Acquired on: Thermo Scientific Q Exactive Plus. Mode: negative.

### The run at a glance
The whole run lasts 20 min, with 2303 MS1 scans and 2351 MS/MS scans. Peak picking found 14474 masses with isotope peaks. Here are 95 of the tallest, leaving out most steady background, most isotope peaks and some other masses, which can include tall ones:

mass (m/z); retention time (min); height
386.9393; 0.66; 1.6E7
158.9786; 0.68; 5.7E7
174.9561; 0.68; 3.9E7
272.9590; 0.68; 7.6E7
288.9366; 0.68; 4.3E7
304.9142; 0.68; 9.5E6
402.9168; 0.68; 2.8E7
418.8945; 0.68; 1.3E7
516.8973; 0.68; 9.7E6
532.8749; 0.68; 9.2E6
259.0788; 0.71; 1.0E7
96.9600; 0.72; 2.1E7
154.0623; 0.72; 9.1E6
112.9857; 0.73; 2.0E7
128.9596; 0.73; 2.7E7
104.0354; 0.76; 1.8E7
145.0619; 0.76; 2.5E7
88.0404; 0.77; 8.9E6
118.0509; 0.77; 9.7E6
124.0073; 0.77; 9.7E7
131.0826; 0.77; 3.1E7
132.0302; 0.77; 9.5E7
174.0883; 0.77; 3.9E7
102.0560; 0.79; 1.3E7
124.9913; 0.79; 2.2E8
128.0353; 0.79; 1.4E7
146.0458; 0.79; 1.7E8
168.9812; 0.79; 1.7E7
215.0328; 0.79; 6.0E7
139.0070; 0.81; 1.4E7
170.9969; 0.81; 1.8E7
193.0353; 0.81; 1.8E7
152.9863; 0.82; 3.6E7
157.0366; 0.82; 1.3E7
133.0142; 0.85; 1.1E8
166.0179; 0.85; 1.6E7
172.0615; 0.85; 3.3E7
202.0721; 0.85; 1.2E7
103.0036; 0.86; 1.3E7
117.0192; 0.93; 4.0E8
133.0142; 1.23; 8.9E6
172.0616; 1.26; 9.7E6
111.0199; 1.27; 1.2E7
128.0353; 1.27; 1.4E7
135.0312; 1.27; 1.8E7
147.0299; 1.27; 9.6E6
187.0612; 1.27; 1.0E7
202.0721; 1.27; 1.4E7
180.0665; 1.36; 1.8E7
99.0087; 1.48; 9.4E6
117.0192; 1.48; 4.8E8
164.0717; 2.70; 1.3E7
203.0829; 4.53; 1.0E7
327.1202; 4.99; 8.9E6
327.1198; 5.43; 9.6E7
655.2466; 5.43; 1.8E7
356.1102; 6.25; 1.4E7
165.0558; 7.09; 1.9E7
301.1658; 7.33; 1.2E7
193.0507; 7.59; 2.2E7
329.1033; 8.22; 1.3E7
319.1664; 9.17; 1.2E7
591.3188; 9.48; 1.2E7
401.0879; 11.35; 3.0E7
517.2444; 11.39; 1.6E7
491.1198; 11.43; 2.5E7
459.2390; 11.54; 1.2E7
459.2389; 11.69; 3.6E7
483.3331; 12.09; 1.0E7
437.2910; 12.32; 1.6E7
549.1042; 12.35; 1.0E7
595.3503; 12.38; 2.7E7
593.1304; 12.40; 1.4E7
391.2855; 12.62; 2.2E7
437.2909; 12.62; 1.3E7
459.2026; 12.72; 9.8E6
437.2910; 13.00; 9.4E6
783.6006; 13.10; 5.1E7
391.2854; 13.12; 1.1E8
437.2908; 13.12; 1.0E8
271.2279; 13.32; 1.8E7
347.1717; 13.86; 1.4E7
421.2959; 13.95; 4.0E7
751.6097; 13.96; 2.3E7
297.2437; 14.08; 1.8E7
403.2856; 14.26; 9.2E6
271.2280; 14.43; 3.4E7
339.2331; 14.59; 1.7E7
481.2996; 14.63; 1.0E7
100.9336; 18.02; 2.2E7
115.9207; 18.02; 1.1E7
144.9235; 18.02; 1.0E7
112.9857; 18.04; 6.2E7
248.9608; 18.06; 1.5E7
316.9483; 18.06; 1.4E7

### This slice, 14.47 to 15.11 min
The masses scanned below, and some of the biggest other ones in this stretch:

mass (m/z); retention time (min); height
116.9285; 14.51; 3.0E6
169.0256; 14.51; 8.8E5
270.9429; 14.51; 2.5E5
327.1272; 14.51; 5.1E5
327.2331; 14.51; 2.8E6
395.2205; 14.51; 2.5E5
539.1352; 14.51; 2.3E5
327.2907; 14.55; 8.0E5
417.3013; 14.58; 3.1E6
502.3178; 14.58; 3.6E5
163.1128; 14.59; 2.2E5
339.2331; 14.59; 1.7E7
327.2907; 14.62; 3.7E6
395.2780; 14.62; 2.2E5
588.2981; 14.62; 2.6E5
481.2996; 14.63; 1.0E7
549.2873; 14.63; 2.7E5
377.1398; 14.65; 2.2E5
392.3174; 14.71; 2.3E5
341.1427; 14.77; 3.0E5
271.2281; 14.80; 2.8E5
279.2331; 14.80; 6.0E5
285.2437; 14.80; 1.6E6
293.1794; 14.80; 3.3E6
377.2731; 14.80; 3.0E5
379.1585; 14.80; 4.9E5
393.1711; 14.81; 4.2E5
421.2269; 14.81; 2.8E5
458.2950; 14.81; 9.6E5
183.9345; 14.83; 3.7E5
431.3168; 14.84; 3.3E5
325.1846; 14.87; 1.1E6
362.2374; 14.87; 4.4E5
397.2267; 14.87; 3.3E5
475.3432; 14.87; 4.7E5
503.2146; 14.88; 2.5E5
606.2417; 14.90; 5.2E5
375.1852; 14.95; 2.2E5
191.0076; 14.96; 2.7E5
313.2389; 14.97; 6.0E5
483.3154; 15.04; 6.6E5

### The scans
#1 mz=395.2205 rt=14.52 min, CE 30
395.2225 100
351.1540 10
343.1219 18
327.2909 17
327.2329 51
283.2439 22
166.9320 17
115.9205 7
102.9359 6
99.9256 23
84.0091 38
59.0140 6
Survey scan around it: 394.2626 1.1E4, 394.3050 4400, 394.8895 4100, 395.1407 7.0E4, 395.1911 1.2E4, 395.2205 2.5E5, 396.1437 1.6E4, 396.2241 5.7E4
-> No confident formula. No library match.

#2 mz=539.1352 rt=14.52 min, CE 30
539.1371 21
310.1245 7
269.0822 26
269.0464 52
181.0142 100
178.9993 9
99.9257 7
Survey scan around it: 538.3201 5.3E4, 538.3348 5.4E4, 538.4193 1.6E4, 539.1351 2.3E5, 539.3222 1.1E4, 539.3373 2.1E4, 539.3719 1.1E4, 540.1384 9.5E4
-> Tentative composition C31H23O9-. (p = 0.68).
Assigned peaks:
  539.1371 precursor
  269.0822 C16H13O4-
  181.0142 C8H5O5-

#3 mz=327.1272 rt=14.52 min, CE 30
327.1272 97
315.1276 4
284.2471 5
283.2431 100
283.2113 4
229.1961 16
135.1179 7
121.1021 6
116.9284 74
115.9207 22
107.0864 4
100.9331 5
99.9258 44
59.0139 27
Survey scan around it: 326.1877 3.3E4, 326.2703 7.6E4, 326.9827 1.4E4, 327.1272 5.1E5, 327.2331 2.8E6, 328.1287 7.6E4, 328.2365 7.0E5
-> No confident formula. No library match. The spectrum may be mixed.

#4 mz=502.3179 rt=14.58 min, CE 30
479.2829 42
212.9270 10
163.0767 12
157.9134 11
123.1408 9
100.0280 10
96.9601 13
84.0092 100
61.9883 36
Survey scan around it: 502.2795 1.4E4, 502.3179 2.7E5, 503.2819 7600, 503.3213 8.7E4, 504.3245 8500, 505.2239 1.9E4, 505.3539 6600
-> Tentative composition C29H44NO6-. (p = 0.51).
Assigned peaks:
  163.0767 C10H11O2-
  84.0092 C3H2NO2-

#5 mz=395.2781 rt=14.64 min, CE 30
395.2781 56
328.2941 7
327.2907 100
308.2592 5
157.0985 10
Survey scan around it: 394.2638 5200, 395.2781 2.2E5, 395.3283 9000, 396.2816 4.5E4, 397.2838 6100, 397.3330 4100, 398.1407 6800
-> Tentative composition C21H40NaO5-. Another ion of the same compound would help confirm this. (p = 0.75).
Assigned peaks:
  395.2781 precursor
  327.2907 C20H39O3- (loss of CHNaO2)

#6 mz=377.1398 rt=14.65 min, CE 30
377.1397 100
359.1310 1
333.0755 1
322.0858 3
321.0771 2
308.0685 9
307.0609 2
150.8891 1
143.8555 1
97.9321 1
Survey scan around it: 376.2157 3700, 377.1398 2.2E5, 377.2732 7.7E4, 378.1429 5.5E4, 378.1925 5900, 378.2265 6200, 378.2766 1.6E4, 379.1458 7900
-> C23H21O5-; most likely C23H22O5 as [M-H]-. No structure assigned. (p = 0.93).
Assigned peaks:
  377.1397 precursor
  333.0755 C20H13O5- (loss of C3H8)
  321.0771 C19H13O5- (loss of C4H8)
  308.0685 C18H12O5-•
  307.0609 C18H11O5- (loss of C5H10)
Structure candidates for C23H22O5 [M-H]-, most likely first:
  Trapezifolixanthone, CC(C)=CCc1c2c(c(O)c3c(=O)c4cccc(O)c4oc13)C=CC(C)(C)O2 0.20
  demethylcalabaxanthone, CC(C)=CCc1c(O)ccc2oc3cc4c(c(O)c3c(=O)c12)C=CC(C)(C)O4 0.11
  brasixanthone B, CC(C)=CCc1c2c(c(O)c3c(=O)c4cc(O)ccc4oc13)C=CC(C)(C)O2 0.07
  Dulcisxanthone H, CC(C)=CCc1ccc2c(=O)c3c(O)cc4c(c3oc2c1O)OC(C)(C)C=C4 0.06
  Nigrolineaxanthone k, CC(C)=CCc1ccc(O)c2oc3cc4c(c(O)c3c(=O)c12)C=CC(C)(C)O4 0.05
  not listed 0.51

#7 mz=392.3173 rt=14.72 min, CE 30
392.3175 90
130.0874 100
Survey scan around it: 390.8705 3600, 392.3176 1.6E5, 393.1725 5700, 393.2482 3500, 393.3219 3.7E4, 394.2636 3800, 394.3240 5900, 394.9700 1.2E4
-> A weak lead: FA 18:2 amide of leucine, C24H43NO3, [M-H]-. (p = 0.54).
Assigned peaks:
  392.3175 precursor
  130.0874 C6H12NO2-

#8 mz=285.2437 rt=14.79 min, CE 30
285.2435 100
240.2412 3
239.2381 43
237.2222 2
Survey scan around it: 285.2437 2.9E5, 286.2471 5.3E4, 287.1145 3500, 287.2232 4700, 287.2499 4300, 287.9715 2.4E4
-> The ion is C17H33O3-. (p = 1.00).
Assigned peaks:
  285.2435 precursor
  239.2381 C16H31O- (loss of CH2O2)
  237.2222 C16H29O- (loss of CH4O2)

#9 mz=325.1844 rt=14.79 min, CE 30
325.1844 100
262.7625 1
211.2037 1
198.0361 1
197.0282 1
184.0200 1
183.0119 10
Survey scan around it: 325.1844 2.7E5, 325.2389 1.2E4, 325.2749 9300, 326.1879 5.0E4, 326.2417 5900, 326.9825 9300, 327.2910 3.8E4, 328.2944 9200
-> [M-H]- of C18H30O3S; a weak lead is 4-dodecan-6-ylbenzenesulfonic acid, CCCCCCC(CCCCC)c1ccc(S(=O)(=O)O)cc1 or something close to it. (p = 0.52). Likely class: Benzene and substituted derivatives.
Assigned peaks:
  325.1844 precursor
  197.0282 C9H9O3S-
  183.0119 C8H7O3S-

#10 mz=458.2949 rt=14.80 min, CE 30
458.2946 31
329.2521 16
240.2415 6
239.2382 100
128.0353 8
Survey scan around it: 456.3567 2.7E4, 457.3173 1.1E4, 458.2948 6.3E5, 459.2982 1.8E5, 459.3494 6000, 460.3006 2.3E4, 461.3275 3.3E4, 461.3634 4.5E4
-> C24H44NO5S- fits the precursor's mass; [M-H]- of C24H45NO5S. Structure not assigned.
Assigned peaks:
  458.2946 precursor
  329.2521 C19H37O2S-
  239.2382 C16H31O-
  128.0353 C5H6NO3-

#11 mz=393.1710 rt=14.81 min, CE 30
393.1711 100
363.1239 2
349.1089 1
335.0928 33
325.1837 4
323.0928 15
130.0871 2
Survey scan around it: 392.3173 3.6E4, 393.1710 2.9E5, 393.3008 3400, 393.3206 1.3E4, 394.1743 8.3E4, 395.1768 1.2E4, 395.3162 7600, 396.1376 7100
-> Elutes with scan 9, and together they fit one molecule, C18H30O3S, as [M-H]- there and [M-H+HCOONa]- here. Going by this scan only: C24H25O5-; most likely C24H26O5 as [M-H]-. No structure assigned. (p = 0.97). Likely class: Benzopyrans.
Assigned peaks:
  393.1711 precursor
  363.1239 C22H19O5- (loss of C2H6)
  349.1089 C21H17O5- (loss of C3H8)
  335.0928 C20H15O5- (loss of C4H10)
  323.0928 C19H15O5- (loss of C5H10)
Structure candidates for C24H26O5 [M-H]-, most likely first:
  cudraxanthone G, COc1c(CC=C(C)C)c(O)c2c(=O)c3cccc(O)c3oc2c1CC=C(C)C 0.11
  COc1ccc2oc3cc(O)c(CC=C(C)C)c(O)c3c(=O)c2c1CC=C(C)C 0.04
  not listed 0.85

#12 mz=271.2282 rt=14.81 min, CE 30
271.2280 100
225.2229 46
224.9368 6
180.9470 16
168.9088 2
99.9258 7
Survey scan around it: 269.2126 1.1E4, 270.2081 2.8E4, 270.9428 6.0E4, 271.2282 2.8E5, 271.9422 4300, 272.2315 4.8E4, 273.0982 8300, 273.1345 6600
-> Tentative composition C16H31O3-. This spectrum alone may not be enough to confirm it. (p = 0.83).
Assigned peaks:
  271.2280 precursor
  225.2229 C15H29O- (loss of CH2O2)

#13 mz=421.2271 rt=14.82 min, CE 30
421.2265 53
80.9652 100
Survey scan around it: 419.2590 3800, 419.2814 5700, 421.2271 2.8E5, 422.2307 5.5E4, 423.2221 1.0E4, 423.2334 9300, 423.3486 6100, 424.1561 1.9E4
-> C20H37O7S-; most likely C20H38O7S as [M-H]-. No structure assigned. (p = 0.90).
Assigned peaks:
  421.2265 precursor
  80.9652 HO3S-
Structure candidates for C20H38O7S [M-H]-, most likely first:
  Docusate, CCCCC(CC)COC(=O)CC(C(=O)OCC(CC)CCCC)S(=O)(=O)O 0.41
  1,4-dioctoxy-1,4-dioxobutane-2-sulfonic acid, CCCCCCCCOC(=O)CC(C(=O)OCCCCCCCC)S(=O)(=O)O 0.12
  CCC(C)CCC(C)OC(=O)CC(C(=O)OC(C)CCC(C)CC)S(=O)(=O)O 0.05
  1,4-di(octan-3-yloxy)-1,4-dioxobutane-2-sulfonic acid, CCCCCC(CC)OC(=O)CC(C(=O)OC(CC)CCCCC)S(=O)(=O)O 0.04
  not listed 0.38

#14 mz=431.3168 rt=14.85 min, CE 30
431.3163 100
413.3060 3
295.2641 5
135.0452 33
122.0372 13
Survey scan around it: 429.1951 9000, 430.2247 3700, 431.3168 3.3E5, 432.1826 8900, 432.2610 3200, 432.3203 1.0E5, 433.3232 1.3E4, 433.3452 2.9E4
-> C27H43O4-; most likely C27H44O4 as [M-H]-. No structure assigned. (p = 1.00).
Assigned peaks:
  431.3163 precursor
  413.3060 C27H41O3- (loss of H2O)
  295.2641 C19H35O2-
  135.0452 C8H7O2-
  122.0372 C7H6O2-•
Structure candidates for C27H44O4 [M-H]-, most likely first:
  Cc1cc(O)cc2c1OC(C)(CCCC(C)CCCC(C)CCCC(C)C(=O)O)CC2 0.48
  not listed 0.52

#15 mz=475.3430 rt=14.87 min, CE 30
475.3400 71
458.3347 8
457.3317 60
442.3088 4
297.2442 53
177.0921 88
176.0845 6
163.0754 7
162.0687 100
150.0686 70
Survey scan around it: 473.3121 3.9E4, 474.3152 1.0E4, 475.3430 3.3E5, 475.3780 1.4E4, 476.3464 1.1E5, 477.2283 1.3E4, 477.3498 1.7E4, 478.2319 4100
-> The ion is C29H47O5-. (p = 1.00).
Assigned peaks:
  475.3400 precursor
  457.3317 C29H45O4- (loss of H2O)
  297.2442 C18H33O3-
  177.0921 C11H13O2-
  163.0754 C10H11O2-
  162.0687 C10H10O2-•
  150.0686 C9H10O2-•

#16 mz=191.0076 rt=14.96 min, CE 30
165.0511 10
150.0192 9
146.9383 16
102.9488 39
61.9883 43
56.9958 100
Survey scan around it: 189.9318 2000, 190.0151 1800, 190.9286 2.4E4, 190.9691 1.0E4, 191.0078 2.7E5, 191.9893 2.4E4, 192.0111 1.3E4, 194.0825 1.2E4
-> Tentative composition C6H4N2NaO4-. Another ion of the same compound would help confirm this.

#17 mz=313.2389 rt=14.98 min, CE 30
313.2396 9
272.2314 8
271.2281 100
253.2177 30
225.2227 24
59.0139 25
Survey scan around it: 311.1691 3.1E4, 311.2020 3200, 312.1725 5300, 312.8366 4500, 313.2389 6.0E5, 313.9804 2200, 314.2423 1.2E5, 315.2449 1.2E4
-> The ion is C18H33O4-. (p = 1.00).
Assigned peaks:
  313.2396 precursor
  271.2281 C16H31O3- (loss of C2H2O)
  253.2177 C16H29O2- (loss of C2H4O2)
  225.2227 C15H29O- (loss of C3H4O3)
  59.0139 C2H3O2-

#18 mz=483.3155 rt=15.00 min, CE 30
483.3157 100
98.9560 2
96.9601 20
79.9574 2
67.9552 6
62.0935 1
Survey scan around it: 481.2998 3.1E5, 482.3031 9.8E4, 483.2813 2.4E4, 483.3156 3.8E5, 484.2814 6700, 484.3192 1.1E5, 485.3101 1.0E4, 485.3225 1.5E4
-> Tentative composition C27H47O5S-. (p = 0.62).
Assigned peaks:
  483.3157 precursor
  96.9601 HO4S-
Structure candidates for C27H48O5S [M-H]-, most likely first:
  CC(C)CCCC(C)C1CCC2C3CCC4CC(O)(OS(=O)(=O)O)CCC4(C)C3CCC12C 0.12
  CC(C)CCCC(C)C1CCC2C3CC(OS(=O)(=O)O)C4CC(O)CCC4(C)C3CCC12C 0.04
  CC(C)CCCC(C)C1CCC2C3CCC4CC(O)CC(OS(=O)(=O)O)C4(C)C3CCC12C 0.04
  CC(C)CCCC(C)C1CCC2C3CCC4CC(OS(=O)(=O)O)C(O)CC4(C)C3CCC12C 0.03
  CC(C)CCCC(C)C1CCC2C3CC(O)C4CC(OS(=O)(=O)O)CCC4(C)C3CCC12C 0.03
  not listed 0.74

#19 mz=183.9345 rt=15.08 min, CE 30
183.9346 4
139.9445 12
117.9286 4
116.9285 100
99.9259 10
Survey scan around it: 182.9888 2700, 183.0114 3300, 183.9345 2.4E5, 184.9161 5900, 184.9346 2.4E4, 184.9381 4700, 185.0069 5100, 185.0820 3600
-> Likely inorganic or metal-containing ion. (p = 0.80)

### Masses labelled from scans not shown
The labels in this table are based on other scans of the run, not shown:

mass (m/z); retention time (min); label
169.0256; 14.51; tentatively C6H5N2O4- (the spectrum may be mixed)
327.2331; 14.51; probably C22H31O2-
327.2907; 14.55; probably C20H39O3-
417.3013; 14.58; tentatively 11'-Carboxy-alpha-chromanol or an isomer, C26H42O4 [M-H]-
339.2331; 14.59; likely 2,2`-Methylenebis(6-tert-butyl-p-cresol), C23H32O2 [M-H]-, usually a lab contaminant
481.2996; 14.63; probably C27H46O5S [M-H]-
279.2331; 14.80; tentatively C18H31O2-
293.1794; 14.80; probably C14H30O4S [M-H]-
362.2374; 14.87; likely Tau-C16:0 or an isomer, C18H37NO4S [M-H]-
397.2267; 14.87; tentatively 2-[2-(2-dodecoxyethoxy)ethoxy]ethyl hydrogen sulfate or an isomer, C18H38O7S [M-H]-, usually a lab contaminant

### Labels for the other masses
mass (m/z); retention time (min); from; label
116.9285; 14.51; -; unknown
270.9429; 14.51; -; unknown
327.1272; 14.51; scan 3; unknown
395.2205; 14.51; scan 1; unknown
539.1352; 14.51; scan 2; tentatively C31H23O9-
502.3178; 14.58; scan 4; tentatively C29H44NO6-
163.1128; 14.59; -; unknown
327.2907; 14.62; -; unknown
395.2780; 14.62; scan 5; tentatively C21H40NaO5-
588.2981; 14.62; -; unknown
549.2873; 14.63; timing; probably [M-H+HCOONa]- of the molecule that gives 481.2996 (C27H46O5S)
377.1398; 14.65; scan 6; probably C23H22O5 [M-H]-
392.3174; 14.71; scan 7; tentatively FA 18:2 amide of leucine, C24H43NO3 [M-H]-
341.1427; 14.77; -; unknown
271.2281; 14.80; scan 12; tentatively C16H31O3-
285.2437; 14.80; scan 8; C17H33O3-
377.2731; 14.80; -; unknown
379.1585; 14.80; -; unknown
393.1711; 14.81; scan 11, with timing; probably C24H26O5 [M-H]-, though it may just be [M-H+HCOONa]- of the molecule that gives 325.1846 (tentatively 4-dodecan-6-ylbenzenesulfonic acid or an isomer), usually a lab contaminant
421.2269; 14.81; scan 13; probably C20H38O7S [M-H]-
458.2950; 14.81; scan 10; probably C24H45NO5S [M-H]-
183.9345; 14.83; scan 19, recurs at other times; probably an inorganic or metal-containing ion (perhaps background, or a peak's tail)
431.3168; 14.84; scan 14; probably C27H44O4 [M-H]-
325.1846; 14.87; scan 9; tentatively 4-dodecan-6-ylbenzenesulfonic acid or an isomer, C18H30O3S [M-H]-, usually a lab contaminant
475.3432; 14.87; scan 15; C29H47O5-
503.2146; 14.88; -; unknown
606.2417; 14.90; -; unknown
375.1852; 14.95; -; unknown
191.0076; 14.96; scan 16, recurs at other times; tentatively C6H4N2NaO4- (perhaps background, or a peak's tail)
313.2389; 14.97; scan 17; C18H33O4-
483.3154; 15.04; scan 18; tentatively C27H47O5S-

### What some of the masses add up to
- At 14.63 min, 2 masses probably come from one molecule, C27H46O5S: 481.2996 [M-H]- and 549.2873 [M-H+HCOONa]-.